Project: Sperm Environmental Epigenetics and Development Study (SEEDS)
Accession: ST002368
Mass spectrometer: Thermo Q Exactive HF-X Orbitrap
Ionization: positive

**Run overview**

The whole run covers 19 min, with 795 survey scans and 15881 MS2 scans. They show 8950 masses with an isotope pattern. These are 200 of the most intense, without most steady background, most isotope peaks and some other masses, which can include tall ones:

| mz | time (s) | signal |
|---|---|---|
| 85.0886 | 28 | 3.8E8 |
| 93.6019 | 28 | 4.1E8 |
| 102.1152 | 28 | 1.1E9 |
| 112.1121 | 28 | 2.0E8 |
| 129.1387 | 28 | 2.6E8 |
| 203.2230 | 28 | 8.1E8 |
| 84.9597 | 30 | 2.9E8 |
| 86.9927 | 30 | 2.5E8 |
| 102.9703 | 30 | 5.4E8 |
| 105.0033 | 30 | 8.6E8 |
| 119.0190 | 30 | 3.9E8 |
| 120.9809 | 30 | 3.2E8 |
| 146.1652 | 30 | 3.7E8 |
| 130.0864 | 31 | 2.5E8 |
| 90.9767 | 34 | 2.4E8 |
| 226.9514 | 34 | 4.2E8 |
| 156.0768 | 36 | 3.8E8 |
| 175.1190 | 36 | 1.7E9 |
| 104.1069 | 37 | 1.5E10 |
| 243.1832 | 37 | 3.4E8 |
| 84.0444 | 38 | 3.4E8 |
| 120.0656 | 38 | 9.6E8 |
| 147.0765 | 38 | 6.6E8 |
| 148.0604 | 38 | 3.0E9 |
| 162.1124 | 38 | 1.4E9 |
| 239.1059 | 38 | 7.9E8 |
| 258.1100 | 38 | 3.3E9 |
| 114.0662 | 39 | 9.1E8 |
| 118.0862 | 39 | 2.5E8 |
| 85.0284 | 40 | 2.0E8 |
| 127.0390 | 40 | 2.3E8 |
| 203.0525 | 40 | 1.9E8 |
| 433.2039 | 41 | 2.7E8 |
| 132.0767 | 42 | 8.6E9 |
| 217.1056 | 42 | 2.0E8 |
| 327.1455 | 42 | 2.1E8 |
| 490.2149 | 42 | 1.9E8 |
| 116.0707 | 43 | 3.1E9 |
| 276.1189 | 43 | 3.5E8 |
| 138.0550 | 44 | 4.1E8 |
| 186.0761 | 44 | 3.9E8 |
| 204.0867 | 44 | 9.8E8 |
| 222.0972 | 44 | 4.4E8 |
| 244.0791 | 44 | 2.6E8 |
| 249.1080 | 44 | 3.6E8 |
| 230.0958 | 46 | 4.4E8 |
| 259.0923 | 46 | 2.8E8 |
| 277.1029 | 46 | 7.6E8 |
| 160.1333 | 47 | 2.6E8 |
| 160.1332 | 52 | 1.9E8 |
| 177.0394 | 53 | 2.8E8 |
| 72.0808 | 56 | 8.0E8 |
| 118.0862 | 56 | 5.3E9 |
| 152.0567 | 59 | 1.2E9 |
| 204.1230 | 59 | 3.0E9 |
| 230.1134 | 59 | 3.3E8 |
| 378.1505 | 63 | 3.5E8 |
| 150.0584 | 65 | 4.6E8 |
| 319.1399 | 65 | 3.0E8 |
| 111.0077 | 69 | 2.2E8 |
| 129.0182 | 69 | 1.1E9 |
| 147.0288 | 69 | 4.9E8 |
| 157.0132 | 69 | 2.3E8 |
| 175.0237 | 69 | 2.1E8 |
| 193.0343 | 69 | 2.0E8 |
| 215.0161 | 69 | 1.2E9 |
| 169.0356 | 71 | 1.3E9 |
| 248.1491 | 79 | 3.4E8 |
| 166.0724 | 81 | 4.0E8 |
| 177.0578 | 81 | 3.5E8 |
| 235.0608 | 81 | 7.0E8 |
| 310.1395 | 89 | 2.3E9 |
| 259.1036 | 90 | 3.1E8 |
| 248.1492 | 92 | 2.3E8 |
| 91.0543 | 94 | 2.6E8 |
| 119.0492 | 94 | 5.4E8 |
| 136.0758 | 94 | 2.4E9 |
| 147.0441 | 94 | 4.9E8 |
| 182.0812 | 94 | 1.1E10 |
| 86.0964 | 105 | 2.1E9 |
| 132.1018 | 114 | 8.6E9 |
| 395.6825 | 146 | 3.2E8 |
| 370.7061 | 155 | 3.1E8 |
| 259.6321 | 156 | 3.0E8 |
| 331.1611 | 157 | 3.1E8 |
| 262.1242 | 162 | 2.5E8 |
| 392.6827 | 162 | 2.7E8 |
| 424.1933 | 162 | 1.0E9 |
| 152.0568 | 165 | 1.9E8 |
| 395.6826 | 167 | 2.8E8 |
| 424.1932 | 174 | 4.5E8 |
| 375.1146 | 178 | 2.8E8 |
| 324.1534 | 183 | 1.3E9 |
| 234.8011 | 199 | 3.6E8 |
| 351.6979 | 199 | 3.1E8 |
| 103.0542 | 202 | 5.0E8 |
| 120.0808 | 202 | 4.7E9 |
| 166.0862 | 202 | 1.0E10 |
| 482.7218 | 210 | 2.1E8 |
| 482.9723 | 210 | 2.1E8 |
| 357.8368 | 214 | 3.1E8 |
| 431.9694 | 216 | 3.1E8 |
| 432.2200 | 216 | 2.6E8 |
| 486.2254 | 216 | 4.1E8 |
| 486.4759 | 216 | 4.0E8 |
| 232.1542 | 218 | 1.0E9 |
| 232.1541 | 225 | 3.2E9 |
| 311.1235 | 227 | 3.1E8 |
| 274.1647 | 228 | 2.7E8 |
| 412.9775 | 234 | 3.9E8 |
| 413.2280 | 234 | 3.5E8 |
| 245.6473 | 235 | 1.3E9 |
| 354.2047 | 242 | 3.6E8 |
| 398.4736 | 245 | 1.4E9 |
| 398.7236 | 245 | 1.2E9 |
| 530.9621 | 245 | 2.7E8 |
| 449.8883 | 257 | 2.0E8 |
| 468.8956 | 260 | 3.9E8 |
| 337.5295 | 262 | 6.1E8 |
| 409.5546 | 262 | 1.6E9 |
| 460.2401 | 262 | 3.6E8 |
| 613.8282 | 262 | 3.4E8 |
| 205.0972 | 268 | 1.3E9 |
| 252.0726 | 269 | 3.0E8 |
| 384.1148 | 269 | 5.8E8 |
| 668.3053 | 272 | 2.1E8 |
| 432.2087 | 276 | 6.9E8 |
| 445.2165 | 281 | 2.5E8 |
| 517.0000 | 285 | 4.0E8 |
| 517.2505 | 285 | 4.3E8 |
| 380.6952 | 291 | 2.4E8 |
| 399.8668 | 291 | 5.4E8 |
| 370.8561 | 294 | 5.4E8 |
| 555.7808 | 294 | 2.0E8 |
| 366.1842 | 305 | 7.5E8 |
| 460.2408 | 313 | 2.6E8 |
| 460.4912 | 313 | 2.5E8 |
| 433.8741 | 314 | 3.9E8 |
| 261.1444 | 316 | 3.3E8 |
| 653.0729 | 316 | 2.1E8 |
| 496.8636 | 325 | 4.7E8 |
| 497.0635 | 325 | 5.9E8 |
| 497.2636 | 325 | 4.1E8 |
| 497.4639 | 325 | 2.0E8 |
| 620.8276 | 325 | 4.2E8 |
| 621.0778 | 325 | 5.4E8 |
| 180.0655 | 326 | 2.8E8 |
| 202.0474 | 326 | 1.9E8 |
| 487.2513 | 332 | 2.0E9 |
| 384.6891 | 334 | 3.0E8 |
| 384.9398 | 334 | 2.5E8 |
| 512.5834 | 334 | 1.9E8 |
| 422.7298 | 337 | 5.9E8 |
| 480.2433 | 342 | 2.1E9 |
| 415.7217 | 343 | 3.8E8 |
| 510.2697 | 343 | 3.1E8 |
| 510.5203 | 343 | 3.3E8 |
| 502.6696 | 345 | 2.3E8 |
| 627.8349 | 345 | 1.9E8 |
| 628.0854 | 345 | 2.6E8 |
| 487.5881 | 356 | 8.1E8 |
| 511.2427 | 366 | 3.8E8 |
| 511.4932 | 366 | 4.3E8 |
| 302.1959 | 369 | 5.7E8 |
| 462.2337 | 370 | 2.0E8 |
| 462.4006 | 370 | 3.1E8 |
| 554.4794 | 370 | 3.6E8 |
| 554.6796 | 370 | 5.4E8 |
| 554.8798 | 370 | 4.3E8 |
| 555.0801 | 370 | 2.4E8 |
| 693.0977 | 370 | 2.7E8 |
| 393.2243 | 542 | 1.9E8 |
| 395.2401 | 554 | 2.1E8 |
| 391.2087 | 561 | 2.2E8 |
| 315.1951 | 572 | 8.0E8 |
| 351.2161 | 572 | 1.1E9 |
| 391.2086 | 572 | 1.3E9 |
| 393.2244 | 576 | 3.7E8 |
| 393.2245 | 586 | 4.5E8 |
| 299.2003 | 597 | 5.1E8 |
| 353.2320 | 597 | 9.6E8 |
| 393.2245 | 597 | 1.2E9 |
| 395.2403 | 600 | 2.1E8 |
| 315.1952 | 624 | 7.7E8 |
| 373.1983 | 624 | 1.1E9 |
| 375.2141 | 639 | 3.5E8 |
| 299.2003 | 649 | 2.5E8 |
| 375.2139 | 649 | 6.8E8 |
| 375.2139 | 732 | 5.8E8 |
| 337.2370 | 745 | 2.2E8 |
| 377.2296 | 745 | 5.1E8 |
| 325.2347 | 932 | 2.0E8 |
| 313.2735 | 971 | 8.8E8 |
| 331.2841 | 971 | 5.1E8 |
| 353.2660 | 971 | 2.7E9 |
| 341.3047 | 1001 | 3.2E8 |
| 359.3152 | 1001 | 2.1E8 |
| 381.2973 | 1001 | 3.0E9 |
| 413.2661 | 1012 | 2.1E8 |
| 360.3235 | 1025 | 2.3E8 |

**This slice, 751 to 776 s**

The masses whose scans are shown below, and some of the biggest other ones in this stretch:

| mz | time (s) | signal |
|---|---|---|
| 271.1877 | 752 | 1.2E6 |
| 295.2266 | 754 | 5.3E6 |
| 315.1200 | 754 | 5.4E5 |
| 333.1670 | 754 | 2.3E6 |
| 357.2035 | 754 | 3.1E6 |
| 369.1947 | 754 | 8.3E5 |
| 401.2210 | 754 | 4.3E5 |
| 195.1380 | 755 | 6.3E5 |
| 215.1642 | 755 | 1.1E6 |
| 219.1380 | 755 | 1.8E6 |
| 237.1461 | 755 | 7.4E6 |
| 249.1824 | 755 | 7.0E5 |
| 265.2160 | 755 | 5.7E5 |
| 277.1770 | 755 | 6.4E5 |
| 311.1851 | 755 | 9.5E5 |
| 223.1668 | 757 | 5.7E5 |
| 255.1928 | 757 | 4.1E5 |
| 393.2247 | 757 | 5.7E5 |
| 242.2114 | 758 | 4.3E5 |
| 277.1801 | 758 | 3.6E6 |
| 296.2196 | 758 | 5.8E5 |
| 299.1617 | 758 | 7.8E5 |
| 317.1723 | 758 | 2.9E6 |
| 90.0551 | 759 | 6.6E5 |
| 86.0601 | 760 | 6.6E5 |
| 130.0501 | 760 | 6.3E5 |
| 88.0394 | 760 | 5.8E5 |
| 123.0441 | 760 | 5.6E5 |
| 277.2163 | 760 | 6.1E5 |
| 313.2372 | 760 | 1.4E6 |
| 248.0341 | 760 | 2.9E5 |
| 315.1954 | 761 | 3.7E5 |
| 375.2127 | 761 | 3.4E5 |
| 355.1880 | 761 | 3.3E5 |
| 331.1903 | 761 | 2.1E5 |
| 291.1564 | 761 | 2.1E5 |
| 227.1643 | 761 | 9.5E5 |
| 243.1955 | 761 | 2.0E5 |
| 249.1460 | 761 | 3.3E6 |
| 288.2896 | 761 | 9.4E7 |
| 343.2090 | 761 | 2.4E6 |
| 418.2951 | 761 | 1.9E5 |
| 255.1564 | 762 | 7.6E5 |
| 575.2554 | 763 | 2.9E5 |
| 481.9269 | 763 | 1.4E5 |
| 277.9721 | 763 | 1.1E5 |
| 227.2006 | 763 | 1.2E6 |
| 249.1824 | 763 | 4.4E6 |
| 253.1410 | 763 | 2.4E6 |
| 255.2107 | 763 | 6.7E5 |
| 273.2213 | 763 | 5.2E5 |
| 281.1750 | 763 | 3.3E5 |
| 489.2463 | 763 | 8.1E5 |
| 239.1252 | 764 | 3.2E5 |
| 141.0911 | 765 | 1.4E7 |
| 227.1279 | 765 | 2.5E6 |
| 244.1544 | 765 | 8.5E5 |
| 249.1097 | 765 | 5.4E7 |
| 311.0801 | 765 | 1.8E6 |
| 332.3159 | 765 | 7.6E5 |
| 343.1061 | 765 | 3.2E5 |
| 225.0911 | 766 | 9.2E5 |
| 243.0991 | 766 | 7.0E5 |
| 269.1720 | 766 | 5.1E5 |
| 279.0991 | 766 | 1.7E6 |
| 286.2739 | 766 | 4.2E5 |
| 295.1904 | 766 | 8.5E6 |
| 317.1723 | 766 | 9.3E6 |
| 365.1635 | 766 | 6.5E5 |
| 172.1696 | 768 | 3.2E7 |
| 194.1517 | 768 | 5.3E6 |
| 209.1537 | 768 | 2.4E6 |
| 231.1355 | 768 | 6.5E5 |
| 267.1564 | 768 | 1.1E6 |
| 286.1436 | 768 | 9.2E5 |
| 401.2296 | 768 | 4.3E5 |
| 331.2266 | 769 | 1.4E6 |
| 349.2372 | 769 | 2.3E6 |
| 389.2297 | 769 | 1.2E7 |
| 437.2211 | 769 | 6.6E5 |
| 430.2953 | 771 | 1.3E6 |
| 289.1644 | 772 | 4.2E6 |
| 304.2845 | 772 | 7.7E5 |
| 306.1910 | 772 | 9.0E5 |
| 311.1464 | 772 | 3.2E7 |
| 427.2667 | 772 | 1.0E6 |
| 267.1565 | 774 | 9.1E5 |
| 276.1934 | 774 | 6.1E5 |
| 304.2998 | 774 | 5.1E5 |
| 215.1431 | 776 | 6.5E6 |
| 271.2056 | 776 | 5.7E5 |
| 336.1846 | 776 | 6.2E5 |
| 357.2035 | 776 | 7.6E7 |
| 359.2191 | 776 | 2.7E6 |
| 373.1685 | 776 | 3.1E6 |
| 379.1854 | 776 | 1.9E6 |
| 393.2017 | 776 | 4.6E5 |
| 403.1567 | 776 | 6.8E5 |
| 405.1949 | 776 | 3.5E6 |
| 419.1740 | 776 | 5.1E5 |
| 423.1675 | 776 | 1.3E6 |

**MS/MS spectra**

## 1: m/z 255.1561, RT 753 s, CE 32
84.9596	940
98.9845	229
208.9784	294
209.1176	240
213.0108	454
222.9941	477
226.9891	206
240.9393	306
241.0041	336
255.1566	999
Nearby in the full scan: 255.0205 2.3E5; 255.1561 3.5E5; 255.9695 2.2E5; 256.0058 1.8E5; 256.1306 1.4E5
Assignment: Ion formula probably C12H24NaO4+. This spectrum alone may not be enough to confirm it. Much of the strong signal is not assigned to this ion.

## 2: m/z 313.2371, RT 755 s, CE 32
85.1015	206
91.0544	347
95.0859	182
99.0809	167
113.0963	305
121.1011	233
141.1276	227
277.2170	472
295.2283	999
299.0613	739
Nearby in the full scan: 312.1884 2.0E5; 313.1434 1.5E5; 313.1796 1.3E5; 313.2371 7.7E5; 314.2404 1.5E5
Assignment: Ion formula C18H33O4+; adduct and structure open. Estimated probability 1.00.
Peaks: 277.2170 = C18H29O2+ (loss of 2 H2O); 141.1276 = C9H17O+; 121.1011 = C9H13+; 113.0963 = C7H13O+; 99.0809 = C6H11O+; 95.0859 = C7H11+; 91.0544 = C7H7+; 85.1015 = C6H13+

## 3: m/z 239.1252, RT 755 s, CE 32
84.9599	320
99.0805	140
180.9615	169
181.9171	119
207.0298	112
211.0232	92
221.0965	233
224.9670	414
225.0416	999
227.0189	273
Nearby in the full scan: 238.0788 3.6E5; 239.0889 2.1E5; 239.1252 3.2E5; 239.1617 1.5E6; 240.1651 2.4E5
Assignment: Reads as metal adduct ion. Estimated probability 0.93. The spectrum may be mixed.

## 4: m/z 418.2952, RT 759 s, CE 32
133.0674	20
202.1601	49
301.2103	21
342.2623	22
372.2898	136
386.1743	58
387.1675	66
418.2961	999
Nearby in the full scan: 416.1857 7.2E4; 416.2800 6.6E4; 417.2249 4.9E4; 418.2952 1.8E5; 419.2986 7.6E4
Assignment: Ion formula C25H40NO4+; adduct and structure open. This scan alone may not settle the call.

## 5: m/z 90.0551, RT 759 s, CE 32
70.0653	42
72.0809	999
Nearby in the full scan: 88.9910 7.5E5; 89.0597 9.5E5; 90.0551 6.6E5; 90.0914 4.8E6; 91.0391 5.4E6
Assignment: Ion formula probably C3H8NO2+. Much of the strong signal is not assigned to this ion. The spectrum may be mixed.

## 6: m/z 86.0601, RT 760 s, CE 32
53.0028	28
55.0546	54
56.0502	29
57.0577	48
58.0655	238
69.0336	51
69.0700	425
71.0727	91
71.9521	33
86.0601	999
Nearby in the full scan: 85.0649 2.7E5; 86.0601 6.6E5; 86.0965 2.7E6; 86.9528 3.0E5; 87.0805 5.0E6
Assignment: Ion formula C4H8NO+; adduct and structure open. Possibly formed in the source. The spectrum may be mixed.

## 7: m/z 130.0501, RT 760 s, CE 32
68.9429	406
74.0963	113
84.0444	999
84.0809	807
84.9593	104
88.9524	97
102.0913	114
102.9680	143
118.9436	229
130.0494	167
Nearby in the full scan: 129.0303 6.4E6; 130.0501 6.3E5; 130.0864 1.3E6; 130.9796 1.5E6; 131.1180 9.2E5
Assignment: Ion formula C5H8NO3+; adduct and structure open. The spectrum may be mixed.

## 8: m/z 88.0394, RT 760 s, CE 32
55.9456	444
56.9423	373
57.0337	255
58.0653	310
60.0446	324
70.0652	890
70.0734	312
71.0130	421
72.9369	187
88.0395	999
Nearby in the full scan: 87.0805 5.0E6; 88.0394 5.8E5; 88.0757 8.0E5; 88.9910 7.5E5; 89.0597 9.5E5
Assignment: Ion C3H6NO2+, likely [M+H]+ of C3H5NO2; structure open. The spectrum may be mixed.

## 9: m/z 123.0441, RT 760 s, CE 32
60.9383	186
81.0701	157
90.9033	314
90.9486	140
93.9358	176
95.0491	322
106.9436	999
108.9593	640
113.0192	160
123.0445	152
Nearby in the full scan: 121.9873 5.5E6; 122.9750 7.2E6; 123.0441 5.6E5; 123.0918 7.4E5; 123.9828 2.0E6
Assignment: Ion formula probably C7H7O2+. This spectrum alone may not be enough to confirm it. Much of the strong signal is not assigned to this ion. The spectrum may be mixed.

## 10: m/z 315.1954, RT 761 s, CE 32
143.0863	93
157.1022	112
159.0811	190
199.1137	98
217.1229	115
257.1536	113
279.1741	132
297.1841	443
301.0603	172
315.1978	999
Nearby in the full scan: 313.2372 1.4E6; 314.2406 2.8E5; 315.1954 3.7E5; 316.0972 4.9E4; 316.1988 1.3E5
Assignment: Neutral losses: H2O to 297.1841, 2 H2O to 279.1741. Formula: undetermined. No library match.

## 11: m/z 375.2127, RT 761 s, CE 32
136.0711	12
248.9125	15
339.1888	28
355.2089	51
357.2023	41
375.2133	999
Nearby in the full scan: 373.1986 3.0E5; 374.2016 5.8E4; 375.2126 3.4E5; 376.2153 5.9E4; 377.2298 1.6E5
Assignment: Ion formula probably C20H32NaO5+. This scan alone may not settle the call.

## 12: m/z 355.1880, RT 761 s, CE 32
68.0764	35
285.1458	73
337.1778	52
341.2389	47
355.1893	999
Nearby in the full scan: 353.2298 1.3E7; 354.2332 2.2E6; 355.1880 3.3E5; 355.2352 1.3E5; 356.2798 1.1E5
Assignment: Ion formula probably C20H28NaO4+. Estimated probability 0.85.
Peaks: 355.1893 = C20H28NaO4+ (precursor); 337.1778 = C20H26NaO3+ (loss of H2O); 285.1458 = C16H22NaO3+ (loss of C4H6O)

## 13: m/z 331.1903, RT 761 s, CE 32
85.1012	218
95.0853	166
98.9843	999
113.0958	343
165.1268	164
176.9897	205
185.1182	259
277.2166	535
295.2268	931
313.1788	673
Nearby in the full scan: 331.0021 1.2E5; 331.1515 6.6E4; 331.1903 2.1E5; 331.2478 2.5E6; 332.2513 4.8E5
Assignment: Neutral losses: H2O to 313.1788. Fragments with one fitting formula: 113.0958 C7H13O+, 95.0853 C7H11+, 85.1012 C6H13+. Formula: undetermined. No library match. The spectrum may be mixed.

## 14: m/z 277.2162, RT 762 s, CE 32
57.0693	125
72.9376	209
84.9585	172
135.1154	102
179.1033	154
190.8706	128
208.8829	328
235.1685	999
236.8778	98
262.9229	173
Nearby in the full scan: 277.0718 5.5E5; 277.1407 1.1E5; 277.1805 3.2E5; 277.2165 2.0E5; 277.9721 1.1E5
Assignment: Ion formula probably C18H29O2+. The spectrum may be mixed.

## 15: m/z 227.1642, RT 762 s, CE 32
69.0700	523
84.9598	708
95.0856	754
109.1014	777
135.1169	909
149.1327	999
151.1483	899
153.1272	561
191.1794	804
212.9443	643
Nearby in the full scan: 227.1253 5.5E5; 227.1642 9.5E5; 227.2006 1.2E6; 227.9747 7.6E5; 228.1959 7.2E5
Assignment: Ion C13H23O3+, likely [M+H]+ of C13H22O3; structure open. Estimated probability 0.90.
Peaks: 153.1272 = C10H17O+ (loss of C3H6O2); 151.1483 = C11H19+ (loss of C2H4O3); 149.1327 = C11H17+ (loss of C2H6O3); 135.1169 = C10H15+ (loss of C3H8O3); 109.1014 = C8H13+; 95.0856 = C7H11+; 69.0700 = C5H9+

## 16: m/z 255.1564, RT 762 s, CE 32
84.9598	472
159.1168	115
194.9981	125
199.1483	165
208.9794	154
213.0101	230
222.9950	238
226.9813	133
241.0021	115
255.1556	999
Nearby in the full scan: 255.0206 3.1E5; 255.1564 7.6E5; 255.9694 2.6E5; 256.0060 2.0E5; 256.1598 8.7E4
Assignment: Formula: undetermined. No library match.

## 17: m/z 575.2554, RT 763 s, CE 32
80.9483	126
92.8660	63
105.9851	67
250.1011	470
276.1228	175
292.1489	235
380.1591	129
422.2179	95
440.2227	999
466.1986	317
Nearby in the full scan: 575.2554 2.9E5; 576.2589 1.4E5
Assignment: [M+H]+ of C33H35FN2O6; probably para-Hydroxyatorvastatin, CC(C)c1c(C(=O)Nc2ccc(O)cc2)c(-c2ccccc2)c(-c2ccc(F)cc2)n1CCC(O)CC(O)CC(=O)O or a near isomer. Estimated probability 0.84. Likely class: Pyrroles.
Candidates for C33H35FN2O6 [M+H]+, with the chance of each: 0.22 para-Hydroxyatorvastatin, CC(C)c1c(C(=O)Nc2ccc(O)cc2)c(-c2ccccc2)c(-c2ccc(F)cc2)n1CCC(O)CC(O)CC(=O)O; 0.22 ortho-Hydroxyatorvastatin, CC(C)c1c(C(=O)Nc2ccccc2O)c(-c2ccccc2)c(-c2ccc(F)cc2)n1CCC(O)CC(O)CC(=O)O; 0.03 CC(C)c1c(C(=O)Nc2cccc(O)c2)c(-c2ccccc2)c(-c2ccc(F)cc2)n1CCC(O)CC(O)CC(=O)O; 0.53 something else
Peaks: 292.1489 = C20H19FN+; 276.1228 = C15H18NO4+; 250.1011 = C14H15FO3+•

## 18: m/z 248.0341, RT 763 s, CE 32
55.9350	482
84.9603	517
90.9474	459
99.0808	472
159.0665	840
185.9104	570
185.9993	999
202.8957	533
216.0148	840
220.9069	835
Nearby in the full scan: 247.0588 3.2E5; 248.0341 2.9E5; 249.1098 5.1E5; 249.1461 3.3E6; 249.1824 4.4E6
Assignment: Reads as inorganic or metal-containing ion. Estimated probability 0.80.

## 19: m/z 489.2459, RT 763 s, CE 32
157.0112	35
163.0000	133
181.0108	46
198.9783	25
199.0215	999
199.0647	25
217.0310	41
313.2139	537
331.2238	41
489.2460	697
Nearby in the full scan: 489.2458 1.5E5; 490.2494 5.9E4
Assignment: [M+Na]+ of C25H38O8; probably Androsterone glucuronide, CC12CCC3C(CCC4CC(OC5OC(C(=O)O)C(O)C(O)C5O)CCC43C)C1CCC2=O or a near isomer. Estimated probability 0.90.
Peaks: 489.2460 = C25H38NaO8+ (precursor); 331.2238 = C19H32NaO3+; 313.2139 = C19H30NaO2+; 217.0310 = C6H10NaO7+; 199.0215 = C6H8NaO6+; 181.0108 = C6H6NaO5+; 163.0000 = C6H4NaO4+

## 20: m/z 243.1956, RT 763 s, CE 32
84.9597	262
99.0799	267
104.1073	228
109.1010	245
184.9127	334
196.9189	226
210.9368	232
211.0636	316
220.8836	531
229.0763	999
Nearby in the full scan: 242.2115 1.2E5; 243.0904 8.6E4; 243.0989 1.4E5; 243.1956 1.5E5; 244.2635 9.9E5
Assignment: Fragments with one fitting formula: 109.1010 C8H13+. Formula: undetermined. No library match. The spectrum may be mixed.

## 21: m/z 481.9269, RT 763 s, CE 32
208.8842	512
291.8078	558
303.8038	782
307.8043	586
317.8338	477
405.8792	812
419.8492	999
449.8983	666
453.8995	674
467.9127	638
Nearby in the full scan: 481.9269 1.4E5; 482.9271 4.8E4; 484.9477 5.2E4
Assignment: Reads as inorganic or metal-containing ion. Estimated probability 0.65.

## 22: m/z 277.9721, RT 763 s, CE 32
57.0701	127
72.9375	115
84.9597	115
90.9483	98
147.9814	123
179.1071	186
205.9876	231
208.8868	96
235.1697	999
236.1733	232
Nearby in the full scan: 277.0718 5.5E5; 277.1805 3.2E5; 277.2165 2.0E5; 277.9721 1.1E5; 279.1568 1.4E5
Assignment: Reads as inorganic or metal-containing ion. This scan alone may not settle the call. Estimated probability 0.78.

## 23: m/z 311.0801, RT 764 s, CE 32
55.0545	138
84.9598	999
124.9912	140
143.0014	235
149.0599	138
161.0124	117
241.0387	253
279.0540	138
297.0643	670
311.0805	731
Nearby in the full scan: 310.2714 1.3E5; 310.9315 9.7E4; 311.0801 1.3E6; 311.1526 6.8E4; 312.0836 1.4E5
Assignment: Neutral losses: CH4O to 279.0540. Fragments with one fitting formula: 55.0545 C4H7+. Formula: undetermined. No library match.

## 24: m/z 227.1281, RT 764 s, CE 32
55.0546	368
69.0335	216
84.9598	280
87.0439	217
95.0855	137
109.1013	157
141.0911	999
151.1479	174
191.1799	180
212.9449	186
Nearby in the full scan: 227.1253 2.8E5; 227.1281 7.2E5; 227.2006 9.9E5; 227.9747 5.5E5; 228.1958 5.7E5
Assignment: Ion C12H19O4+, likely [M+H]+ of C12H18O4; structure open. Estimated probability 0.92.
Candidates for C12H18O4 [M+H]+, with the chance of each: 0.34 1,3-Butyleneglycol dimethacrylate, C=C(C)C(=O)OCCC(C)OC(=O)C(=C)C; 0.27 Butane-1,4-diyl bis(2-methylprop-2-enoate), C=C(C)C(=O)OCCCCOC(=O)C(=C)C; 0.06 4-but-3-enoyloxybutyl but-3-enoate, C=CCC(=O)OCCCCOC(=O)CC=C; 0.05 [3-[(E)-but-2-enoyl]oxy-2-methylpropyl] (E)-but-2-enoate, CC=CC(=O)OCC(C)COC(=O)C=CC; 0.28 something else
Peaks: 141.0911 = C8H13O2+ (loss of C4H6O2); 109.1013 = C8H13+; 95.0855 = C7H11+; 87.0439 = C4H7O2+; 69.0335 = C4H5O+; 55.0546 = C4H7+

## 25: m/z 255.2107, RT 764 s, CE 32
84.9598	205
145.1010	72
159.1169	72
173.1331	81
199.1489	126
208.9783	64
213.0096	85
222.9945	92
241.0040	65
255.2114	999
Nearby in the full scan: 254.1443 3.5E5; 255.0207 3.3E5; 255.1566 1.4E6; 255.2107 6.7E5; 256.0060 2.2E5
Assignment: Ion formula C19H27+; adduct and structure open. This ion alone may not settle the call. The spectrum may be mixed.

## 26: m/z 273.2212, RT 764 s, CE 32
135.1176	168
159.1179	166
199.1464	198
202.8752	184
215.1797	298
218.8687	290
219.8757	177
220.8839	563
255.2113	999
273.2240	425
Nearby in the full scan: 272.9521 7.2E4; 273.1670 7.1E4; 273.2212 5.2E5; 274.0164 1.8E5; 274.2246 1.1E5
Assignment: Ion formula C19H29O+; adduct and structure open.

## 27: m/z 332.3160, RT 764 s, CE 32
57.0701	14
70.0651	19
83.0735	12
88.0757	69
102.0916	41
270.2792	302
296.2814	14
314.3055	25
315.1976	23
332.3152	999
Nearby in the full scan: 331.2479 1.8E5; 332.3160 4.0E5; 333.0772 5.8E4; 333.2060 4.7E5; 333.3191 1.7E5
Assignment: Ion C19H42NO3+, likely [M+H]+ of C19H41NO3; structure open. Estimated probability 0.89. Likely class: Organonitrogen compounds.
Candidates for C19H41NO3 [M+H]+, with the chance of each: 0.20 CCCCCCCCCCCCCN(CCO)CCOCCO (in silico); 0.80 something else
Peaks: 332.3152 = C19H42NO3+ (precursor); 314.3055 = C19H40NO2+ (loss of H2O); 270.2792 = C17H36NO+ (loss of C2H6O2); 102.0916 = C5H12NO+; 88.0757 = C4H10NO+; 70.0651 = C4H8N+; 57.0701 = C4H9+

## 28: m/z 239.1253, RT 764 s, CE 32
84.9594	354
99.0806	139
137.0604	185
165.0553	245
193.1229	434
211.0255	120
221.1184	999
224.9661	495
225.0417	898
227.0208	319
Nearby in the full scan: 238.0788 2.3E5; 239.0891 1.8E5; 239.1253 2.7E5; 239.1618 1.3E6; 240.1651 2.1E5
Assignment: Reads as metal adduct ion. This scan alone may not settle the call. Estimated probability 0.91. The spectrum may be mixed.

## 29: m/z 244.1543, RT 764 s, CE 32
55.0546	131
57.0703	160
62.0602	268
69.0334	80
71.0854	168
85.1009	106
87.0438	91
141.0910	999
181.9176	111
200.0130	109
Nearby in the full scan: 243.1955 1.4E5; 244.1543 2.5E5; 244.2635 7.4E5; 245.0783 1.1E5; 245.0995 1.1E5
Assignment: Comes out with scan 24, and together they fit one molecule, C12H18O4, as [M+H]+ there and [M+NH4]+ here. So this ion is probably C12H22NO4+.
Peaks: 141.0910 = C8H13O2+; 87.0438 = C4H7O2+; 85.1009 = C6H13+; 71.0854 = C5H11+; 69.0334 = C4H5O+; 57.0703 = C4H9+; 55.0546 = C4H7+

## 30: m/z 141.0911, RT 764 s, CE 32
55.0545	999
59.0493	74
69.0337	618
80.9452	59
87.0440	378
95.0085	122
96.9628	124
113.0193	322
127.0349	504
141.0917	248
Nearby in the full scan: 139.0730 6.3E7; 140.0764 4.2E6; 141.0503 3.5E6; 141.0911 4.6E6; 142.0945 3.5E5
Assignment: Ion formula C8H13O2+; adduct and structure open. Estimated probability 1.00.
Peaks: 141.0917 = C8H13O2+ (precursor); 87.0440 = C4H7O2+ (loss of C4H6); 69.0337 = C4H5O+ (loss of C4H8O); 59.0493 = C3H7O+ (loss of C5H6O); 55.0545 = C4H7+ (loss of C4H6O2)

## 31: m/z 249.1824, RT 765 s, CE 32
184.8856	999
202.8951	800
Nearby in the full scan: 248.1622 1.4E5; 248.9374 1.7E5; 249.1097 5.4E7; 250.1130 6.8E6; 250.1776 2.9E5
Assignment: Reads as inorganic or metal-containing ion. This scan alone may not settle the call. Estimated probability 0.78. The spectrum may be mixed.

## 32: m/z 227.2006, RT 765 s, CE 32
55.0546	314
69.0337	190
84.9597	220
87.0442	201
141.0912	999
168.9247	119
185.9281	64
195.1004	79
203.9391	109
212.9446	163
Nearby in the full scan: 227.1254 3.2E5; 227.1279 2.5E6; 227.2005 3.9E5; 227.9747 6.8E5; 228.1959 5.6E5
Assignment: Ion C14H27O2+, likely [M+H]+ of C14H26O2; structure open. Estimated probability 0.96.
Peaks: 141.0912 = C8H13O2+ (loss of C6H14); 87.0442 = C4H7O2+; 69.0337 = C4H5O+; 55.0546 = C4H7+

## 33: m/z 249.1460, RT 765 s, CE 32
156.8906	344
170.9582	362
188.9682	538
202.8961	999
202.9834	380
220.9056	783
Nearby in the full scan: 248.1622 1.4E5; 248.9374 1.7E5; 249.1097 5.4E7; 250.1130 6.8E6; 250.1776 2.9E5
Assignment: Appears at about the same time as scan 15, and the two masses fit one molecule, C13H22O3, as [M+H]+ there and [M+Na]+ here. That would make the ion C13H22NaO3+.

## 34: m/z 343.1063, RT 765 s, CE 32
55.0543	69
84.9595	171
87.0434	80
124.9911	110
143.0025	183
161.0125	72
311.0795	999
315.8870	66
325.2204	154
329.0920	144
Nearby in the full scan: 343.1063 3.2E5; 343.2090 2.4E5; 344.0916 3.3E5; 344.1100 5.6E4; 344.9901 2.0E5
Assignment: Neutral losses: CH4O to 311.0795. Fragments with one fitting formula: 55.0543 C4H7+. Formula: undetermined. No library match.

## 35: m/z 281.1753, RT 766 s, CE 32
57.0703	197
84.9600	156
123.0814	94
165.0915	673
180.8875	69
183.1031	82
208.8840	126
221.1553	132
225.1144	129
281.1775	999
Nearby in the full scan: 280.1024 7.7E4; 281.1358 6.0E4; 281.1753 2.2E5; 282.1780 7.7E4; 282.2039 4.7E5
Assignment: Neutral losses: C2H4O2 to 221.1553. Fragments with one fitting formula: 165.0915 C10H13O2+, 57.0703 C4H9+. Formula candidates: C16H25O4+ 0.20. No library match.

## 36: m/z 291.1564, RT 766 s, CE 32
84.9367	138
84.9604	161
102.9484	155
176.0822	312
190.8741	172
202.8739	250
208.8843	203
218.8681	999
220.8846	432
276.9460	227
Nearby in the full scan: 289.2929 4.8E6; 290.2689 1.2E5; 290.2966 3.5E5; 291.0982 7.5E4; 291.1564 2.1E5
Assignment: Reads as inorganic or metal-containing ion. Estimated probability 0.80. The spectrum may be mixed.

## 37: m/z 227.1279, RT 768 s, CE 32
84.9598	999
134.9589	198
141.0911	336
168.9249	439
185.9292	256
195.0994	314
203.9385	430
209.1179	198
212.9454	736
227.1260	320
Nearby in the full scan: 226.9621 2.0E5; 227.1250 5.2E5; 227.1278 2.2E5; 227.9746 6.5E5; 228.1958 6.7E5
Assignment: Ion C12H19O4+, likely [M+H]+ of C12H18O4; structure open. Much of the strong signal is not assigned to this ion. The spectrum may be mixed.

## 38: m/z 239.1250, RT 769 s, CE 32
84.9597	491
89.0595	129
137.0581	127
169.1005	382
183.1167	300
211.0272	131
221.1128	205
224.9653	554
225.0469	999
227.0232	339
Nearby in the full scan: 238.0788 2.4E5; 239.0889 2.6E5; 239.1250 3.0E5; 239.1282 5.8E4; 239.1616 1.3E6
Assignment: Reads as metal adduct ion. Estimated probability 0.93. The spectrum may be mixed.

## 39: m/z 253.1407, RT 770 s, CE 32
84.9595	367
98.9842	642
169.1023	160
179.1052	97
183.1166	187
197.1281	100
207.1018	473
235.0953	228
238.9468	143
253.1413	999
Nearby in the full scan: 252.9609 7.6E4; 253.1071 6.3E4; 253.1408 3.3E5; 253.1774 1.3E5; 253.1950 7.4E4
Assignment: Formula: undetermined. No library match. The spectrum may be mixed.

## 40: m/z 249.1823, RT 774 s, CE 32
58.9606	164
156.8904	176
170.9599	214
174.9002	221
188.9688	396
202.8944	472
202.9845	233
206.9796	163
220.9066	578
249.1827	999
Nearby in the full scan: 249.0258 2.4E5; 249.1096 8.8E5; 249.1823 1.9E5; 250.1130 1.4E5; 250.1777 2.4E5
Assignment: Appears at about the same time as scan 32, and together they fit one molecule, C14H26O2, as [M+H]+ there and [M+Na]+ here. From this scan alone: Reads as inorganic or metal-containing ion. Estimated probability 0.80. The spectrum may be mixed.

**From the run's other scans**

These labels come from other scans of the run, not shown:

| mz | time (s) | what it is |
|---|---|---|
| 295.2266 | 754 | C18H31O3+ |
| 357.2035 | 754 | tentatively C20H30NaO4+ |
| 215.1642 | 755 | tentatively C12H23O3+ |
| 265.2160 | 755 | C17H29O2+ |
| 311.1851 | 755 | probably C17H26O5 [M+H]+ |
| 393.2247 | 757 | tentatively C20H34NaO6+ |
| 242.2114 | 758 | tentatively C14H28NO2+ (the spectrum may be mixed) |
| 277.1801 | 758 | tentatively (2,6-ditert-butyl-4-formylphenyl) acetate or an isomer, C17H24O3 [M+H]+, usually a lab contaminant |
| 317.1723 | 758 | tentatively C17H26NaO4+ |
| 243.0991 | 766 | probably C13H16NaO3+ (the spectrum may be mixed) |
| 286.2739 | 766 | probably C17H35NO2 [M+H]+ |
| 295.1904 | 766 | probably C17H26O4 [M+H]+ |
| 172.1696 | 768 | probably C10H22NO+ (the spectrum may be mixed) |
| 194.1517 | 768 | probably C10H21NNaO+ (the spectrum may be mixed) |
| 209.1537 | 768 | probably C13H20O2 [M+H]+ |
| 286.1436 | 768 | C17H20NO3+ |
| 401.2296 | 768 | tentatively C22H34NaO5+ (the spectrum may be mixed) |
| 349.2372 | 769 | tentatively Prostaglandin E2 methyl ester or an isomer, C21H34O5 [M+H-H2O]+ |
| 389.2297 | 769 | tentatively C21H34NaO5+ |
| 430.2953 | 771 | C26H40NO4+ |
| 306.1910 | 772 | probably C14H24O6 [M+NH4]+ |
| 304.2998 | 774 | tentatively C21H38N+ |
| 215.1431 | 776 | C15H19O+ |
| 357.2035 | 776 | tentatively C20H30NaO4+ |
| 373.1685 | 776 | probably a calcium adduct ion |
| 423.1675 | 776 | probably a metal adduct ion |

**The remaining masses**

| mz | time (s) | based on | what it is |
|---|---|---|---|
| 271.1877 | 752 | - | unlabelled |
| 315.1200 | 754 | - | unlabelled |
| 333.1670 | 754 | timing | probably [M+Na]+ of the molecule that gives 311.1851 (C17H26O5) |
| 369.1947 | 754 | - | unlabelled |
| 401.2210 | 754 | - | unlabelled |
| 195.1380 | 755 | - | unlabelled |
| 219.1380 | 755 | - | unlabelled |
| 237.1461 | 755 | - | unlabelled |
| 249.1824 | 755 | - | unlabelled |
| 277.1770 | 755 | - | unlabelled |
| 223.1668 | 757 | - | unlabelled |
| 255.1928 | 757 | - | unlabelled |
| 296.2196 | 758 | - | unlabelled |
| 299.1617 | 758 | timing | probably [M+Na]+ of the molecule that gives 277.1801 (tentatively (2,6-ditert-butyl-4-formylphenyl) acetate or an isomer), usually a lab contaminant |
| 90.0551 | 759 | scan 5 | tentatively C3H8NO2+ (the spectrum may be mixed) |
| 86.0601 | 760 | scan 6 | probably C4H8NO+ (the spectrum may be mixed) |
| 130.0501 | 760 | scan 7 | probably C5H8NO3+ (the spectrum may be mixed) |
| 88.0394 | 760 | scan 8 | probably C3H5NO2 [M+H]+ (the spectrum may be mixed) |
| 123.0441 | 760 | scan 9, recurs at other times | tentatively C7H7O2+ (the spectrum may be mixed) (perhaps background, or a peak's tail) |
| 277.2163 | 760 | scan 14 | tentatively C18H29O2+ (the spectrum may be mixed) |
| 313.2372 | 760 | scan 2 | C18H33O4+ |
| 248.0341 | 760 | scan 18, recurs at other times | probably an inorganic or metal-containing ion (perhaps background, or a peak's tail) |
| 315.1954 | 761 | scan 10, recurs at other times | unlabelled (perhaps background, or a peak's tail) |
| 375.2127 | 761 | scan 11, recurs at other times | tentatively C20H32NaO5+ (perhaps background, or a peak's tail) |
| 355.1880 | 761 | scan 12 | tentatively C20H28NaO4+ |
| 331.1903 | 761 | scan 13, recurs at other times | unlabelled (perhaps background, or a peak's tail) |
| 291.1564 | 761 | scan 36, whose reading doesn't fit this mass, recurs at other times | unlabelled (perhaps background, or a peak's tail) |
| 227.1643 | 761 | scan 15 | probably C13H22O3 [M+H]+ |
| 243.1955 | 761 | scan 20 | unlabelled |
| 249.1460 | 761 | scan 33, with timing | probably [M+Na]+ of the molecule that gives 227.1643 (C13H22O3) |
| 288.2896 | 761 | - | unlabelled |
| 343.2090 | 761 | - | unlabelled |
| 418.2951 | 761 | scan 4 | probably C25H40NO4+ |
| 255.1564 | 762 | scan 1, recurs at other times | tentatively C12H24NaO4+ (the spectrum may be mixed) (perhaps background, or a peak's tail) |
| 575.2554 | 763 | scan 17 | likely para-Hydroxyatorvastatin or an isomer, C33H35FN2O6 [M+H]+ |
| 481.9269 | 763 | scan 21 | probably an inorganic or metal-containing ion |
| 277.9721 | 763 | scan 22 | probably an inorganic or metal-containing ion |
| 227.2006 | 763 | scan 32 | probably C14H26O2 [M+H]+ |
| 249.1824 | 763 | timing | probably [M+Na]+ of the molecule that gives 227.2006 (C14H26O2) |
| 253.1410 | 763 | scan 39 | unlabelled |
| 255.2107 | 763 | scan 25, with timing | C19H27+, probably an in-source fragment of the molecule that gives 273.2213 (C19H29O+) |
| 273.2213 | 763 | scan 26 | probably C19H29O+ |
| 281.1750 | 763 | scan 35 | unlabelled |
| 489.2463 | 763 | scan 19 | likely Androsterone glucuronide or an isomer, C25H38O8 [M+Na]+ |
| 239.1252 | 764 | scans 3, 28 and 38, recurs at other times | probably a metal adduct ion (perhaps background, or a peak's tail) |
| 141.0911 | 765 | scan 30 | C8H13O2+ |
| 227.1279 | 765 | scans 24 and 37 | probably C12H18O4 [M+H]+ |
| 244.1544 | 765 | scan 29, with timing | probably [M+NH4]+ of the molecule that gives 227.1279 (C12H18O4) |
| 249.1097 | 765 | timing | probably [M+Na]+ of the molecule that gives 227.1279 (C12H18O4) |
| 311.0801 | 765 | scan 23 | unlabelled |
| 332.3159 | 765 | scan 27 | probably C19H41NO3 [M+H]+ |
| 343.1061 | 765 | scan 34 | unlabelled |
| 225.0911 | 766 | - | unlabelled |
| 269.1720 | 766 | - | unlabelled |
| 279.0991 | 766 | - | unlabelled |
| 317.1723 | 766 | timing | probably [M+Na]+ of the molecule that gives 295.1904 (C17H26O4) |
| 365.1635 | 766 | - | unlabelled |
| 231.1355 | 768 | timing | probably [M+Na]+ of the molecule that gives 209.1537 (C13H20O2) |
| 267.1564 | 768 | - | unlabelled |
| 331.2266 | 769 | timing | probably [M+H-2H2O]+ of the molecule that gives 349.2372 (tentatively Prostaglandin E2 methyl ester or an isomer) |
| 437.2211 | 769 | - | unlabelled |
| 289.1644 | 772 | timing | probably [M+H]+ of the molecule that gives 306.1910 (C14H24O6) |
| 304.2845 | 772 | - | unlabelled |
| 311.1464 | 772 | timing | probably [M+Na]+ of the molecule that gives 306.1910 (C14H24O6) |
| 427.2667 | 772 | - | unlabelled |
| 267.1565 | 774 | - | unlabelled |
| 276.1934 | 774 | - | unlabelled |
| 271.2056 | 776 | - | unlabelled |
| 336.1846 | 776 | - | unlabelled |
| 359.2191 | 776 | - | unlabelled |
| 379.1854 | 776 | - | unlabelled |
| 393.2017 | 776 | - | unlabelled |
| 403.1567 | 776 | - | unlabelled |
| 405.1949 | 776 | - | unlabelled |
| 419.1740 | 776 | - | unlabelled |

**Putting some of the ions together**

- At 755 s, 2 masses probably come from one molecule, C17H26O5: 311.1851 [M+H]+ and 333.1670 [M+Na]+.
- At 758 s, 2 masses probably come from one molecule, tentatively (2,6-ditert-butyl-4-formylphenyl) acetate or an isomer (C17H24O3), usually a lab contaminant: 277.1801 [M+H]+ and 299.1617 [M+Na]+.
- At 761 s, 2 masses probably come from one molecule, C13H22O3: 227.1643 [M+H]+ and 249.1460 [M+Na]+.
- At 763 s, 2 masses probably come from one molecule, C14H26O2: 227.2006 [M+H]+ and 249.1824 [M+Na]+.
- At 765 s, 3 masses probably come from one molecule, C12H18O4: 227.1279 [M+H]+, 249.1097 [M+Na]+ and 244.1544 [M+NH4]+.
- At 766 s, 2 masses probably come from one molecule, C17H26O4: 295.1904 [M+H]+ and 317.1723 [M+Na]+.
- At 768 s, 2 masses probably come from one molecule, C13H20O2: 209.1537 [M+H]+ and 231.1355 [M+Na]+.
- At 769 s, 2 masses probably come from one molecule, tentatively Prostaglandin E2 methyl ester or an isomer (C21H34O5): 349.2372 [M+H-H2O]+ and 331.2266 [M+H-2H2O]+.
- At 772 s, 3 masses probably come from one molecule, C14H24O6: 306.1910 [M+NH4]+, 289.1644 [M+H]+ and 311.1464 [M+Na]+.